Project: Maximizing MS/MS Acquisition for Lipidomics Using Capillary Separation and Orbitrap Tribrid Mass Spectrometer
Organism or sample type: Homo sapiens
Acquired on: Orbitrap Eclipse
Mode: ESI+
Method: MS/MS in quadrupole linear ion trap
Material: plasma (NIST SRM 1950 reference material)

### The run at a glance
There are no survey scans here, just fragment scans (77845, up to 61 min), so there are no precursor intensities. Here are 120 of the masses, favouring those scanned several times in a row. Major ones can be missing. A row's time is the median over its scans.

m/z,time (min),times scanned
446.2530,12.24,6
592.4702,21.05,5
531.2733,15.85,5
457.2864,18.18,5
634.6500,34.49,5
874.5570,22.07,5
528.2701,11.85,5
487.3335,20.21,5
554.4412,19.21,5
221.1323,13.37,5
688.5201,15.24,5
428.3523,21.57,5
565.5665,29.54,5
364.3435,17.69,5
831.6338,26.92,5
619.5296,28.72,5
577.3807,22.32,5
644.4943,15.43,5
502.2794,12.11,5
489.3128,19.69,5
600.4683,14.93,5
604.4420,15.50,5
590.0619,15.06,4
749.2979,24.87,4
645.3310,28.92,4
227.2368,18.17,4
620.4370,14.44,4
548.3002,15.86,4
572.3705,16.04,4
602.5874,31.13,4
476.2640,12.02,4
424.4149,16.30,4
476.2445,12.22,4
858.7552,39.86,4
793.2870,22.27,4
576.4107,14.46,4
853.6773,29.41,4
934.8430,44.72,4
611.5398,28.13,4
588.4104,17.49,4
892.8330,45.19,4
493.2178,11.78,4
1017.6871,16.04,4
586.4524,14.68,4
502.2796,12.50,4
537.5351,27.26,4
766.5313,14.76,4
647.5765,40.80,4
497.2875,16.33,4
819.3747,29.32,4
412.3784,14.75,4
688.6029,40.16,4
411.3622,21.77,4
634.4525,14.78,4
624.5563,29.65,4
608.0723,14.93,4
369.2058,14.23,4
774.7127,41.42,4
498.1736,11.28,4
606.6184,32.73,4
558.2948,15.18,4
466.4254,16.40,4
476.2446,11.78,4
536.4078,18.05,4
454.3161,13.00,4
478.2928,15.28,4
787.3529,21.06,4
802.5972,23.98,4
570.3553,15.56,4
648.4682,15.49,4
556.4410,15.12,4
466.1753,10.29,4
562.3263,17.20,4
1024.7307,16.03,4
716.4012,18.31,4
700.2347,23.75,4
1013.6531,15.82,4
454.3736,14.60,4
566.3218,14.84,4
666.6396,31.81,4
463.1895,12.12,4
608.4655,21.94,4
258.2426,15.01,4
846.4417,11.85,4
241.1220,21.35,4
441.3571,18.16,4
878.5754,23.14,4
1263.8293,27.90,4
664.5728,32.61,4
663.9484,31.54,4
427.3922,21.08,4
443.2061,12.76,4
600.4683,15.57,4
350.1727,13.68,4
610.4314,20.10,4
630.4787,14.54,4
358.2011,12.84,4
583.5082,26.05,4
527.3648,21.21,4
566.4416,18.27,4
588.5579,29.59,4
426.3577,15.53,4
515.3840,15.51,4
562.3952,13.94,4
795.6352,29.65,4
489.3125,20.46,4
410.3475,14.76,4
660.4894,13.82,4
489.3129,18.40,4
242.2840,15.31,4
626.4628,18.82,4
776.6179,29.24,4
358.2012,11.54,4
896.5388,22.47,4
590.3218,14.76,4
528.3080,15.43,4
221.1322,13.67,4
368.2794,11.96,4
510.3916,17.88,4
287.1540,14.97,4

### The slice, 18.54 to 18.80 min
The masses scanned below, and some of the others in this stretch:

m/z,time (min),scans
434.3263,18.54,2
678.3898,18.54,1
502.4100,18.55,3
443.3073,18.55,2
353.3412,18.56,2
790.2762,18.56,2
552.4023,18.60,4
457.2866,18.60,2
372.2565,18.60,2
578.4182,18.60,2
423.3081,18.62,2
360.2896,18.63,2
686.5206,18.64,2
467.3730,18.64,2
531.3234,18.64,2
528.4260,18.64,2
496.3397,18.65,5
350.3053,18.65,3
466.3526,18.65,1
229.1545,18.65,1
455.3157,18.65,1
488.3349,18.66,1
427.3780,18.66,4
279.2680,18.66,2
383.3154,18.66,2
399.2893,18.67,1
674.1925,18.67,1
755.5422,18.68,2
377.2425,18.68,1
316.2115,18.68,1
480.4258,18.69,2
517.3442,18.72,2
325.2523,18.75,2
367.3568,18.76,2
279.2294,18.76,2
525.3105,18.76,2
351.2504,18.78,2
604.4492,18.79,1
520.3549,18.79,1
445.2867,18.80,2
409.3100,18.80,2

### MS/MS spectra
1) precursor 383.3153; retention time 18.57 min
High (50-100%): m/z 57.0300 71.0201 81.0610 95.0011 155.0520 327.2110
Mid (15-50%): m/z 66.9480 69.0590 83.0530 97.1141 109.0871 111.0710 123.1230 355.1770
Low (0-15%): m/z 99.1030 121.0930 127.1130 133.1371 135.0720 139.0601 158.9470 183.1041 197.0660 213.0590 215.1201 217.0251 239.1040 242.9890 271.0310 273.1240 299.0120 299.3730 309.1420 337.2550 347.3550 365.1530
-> Composition C23H43O4+; not identified further. This scan alone may not settle the call. Much of the strong signal is not assigned to this ion.

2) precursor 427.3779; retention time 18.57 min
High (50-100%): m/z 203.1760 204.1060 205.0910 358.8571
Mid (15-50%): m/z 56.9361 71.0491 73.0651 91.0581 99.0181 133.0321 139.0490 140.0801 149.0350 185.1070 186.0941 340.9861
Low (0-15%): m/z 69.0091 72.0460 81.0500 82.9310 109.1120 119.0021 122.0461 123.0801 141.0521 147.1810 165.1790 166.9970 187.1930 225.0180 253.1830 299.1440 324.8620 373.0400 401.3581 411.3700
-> Composition C26H51O4+; not identified further. This scan alone may not settle the call. Much of the strong signal is not assigned to this ion.

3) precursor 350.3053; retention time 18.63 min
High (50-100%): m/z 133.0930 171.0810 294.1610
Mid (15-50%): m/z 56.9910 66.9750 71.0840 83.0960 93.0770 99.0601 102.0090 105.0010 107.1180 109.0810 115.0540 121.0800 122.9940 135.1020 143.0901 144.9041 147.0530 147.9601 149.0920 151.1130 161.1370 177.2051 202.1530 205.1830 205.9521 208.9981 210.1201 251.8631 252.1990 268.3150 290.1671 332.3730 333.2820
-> Best ion formula, uncertain: C22H40NO2+.

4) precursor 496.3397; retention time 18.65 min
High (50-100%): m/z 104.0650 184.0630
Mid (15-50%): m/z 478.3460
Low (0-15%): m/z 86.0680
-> Best ion formula, uncertain: C24H51NO7P+. This scan alone may not settle the call.

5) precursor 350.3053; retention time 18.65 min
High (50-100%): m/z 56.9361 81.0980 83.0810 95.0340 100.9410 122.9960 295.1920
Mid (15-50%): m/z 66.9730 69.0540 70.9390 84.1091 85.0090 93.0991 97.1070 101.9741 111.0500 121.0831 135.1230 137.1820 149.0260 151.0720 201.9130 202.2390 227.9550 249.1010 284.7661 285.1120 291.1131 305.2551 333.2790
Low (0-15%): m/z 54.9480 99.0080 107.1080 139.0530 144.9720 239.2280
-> Best ion formula, uncertain: C22H40NO2+. Much of the strong signal is not assigned to this ion.

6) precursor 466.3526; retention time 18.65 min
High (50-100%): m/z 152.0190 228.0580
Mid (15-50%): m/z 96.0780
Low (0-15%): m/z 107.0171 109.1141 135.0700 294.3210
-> Best ion formula, uncertain: C27H48NO5+. This scan alone may not settle the call.

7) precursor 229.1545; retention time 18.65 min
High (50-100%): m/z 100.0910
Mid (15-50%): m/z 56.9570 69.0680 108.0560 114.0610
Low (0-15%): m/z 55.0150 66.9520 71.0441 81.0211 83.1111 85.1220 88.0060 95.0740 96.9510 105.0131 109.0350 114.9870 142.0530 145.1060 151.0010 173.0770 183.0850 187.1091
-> Best ion formula, uncertain: C11H21N2O3+. This scan alone may not settle the call. Much of the strong signal is not assigned to this ion.

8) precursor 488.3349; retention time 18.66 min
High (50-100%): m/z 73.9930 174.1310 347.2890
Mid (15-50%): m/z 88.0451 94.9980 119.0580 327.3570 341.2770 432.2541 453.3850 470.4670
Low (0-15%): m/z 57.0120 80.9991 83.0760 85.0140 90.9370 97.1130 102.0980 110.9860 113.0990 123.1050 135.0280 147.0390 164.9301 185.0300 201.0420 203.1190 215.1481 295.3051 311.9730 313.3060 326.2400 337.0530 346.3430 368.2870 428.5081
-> Best ion formula, uncertain: C27H47NNaO5+. Another ion of the same compound would help confirm this.

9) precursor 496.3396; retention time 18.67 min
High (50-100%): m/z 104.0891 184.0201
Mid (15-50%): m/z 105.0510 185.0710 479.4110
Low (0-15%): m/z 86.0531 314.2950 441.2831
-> Best ion formula, uncertain: C24H51NO7P+. This scan alone may not settle the call. Much of the strong signal is not assigned to this ion.

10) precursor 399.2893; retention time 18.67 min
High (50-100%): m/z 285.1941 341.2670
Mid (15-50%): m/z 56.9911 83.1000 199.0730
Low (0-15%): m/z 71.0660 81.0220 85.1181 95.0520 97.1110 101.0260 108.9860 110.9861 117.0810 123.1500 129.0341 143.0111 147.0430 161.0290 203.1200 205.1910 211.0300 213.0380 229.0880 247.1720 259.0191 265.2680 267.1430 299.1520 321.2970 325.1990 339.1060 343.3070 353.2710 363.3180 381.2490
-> Best ion formula, uncertain: C26H39O3+. This scan alone may not settle the call. Much of the strong signal is not assigned to this ion.

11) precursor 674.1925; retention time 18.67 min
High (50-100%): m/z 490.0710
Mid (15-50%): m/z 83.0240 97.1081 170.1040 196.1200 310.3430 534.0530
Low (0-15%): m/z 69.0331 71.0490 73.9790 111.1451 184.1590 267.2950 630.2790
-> Formula: undetermined. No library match.

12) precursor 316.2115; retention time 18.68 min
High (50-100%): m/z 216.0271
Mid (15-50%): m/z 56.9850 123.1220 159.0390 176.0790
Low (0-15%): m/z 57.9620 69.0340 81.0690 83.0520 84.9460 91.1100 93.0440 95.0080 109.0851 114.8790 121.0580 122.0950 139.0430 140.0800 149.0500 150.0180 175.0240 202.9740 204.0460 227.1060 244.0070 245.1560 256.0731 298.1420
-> Best ion formula, uncertain: C16H30NO5+. Much of the strong signal is not assigned to this ion.

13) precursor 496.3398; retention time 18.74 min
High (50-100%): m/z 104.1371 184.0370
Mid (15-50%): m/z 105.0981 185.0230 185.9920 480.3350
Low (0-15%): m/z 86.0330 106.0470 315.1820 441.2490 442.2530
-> Best ion formula, uncertain: C24H51NO7P+.

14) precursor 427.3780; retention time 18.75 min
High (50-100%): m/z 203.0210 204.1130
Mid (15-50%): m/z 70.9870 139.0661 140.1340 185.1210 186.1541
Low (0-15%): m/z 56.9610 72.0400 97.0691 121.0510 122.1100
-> Composition C26H51O4+; not identified further. This scan alone may not settle the call. Much of the strong signal is not assigned to this ion.

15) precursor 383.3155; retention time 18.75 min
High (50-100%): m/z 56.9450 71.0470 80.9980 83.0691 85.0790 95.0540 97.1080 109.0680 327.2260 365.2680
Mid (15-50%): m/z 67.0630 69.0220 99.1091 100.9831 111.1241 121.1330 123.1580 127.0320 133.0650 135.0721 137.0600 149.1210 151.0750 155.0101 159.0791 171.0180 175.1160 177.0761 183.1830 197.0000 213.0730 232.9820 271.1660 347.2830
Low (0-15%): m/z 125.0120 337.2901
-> Composition C23H43O4+; not identified further. This scan alone may not settle the call.

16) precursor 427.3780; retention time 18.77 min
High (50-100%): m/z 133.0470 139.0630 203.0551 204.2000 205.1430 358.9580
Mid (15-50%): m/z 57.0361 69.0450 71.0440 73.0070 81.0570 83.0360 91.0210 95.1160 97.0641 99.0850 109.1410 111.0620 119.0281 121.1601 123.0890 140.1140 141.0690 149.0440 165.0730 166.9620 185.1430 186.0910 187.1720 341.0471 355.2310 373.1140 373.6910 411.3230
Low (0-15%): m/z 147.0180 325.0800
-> Composition C26H51O4+; not identified further. This scan alone may not settle the call. Much of the strong signal is not assigned to this ion.

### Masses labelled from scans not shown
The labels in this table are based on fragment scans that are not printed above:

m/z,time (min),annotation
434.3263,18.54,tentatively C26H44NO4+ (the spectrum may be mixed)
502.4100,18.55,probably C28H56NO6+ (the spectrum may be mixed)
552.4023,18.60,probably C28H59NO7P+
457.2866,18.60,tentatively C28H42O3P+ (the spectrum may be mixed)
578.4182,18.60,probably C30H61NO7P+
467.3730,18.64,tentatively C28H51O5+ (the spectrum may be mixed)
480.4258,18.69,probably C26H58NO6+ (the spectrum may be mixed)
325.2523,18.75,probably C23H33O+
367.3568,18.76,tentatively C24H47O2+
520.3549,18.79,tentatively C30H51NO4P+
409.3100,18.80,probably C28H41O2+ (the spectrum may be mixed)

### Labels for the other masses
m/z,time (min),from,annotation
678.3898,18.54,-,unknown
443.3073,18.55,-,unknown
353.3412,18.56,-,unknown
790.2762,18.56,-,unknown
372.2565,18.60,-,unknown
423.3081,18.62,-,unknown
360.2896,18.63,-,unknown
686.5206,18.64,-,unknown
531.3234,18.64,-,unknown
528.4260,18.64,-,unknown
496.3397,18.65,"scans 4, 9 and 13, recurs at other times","tentatively C24H51NO7P+ (perhaps background, or a peak's tail)"
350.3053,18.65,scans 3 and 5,tentatively C22H40NO2+
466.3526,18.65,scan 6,tentatively C27H48NO5+
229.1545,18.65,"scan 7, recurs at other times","tentatively C11H21N2O3+ (the spectrum may be mixed) (perhaps background, or a peak's tail)"
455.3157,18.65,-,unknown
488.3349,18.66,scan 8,tentatively C27H47NNaO5+
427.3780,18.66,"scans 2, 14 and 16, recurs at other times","probably C26H51O4+ (the spectrum may be mixed) (perhaps background, or a peak's tail)"
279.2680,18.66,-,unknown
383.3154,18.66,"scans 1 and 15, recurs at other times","probably C23H43O4+ (the spectrum may be mixed) (perhaps background, or a peak's tail)"
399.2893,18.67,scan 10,tentatively C26H39O3+ (the spectrum may be mixed)
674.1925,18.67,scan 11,unknown
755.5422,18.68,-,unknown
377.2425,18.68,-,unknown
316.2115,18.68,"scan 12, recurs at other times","tentatively C16H30NO5+ (the spectrum may be mixed) (perhaps background, or a peak's tail)"
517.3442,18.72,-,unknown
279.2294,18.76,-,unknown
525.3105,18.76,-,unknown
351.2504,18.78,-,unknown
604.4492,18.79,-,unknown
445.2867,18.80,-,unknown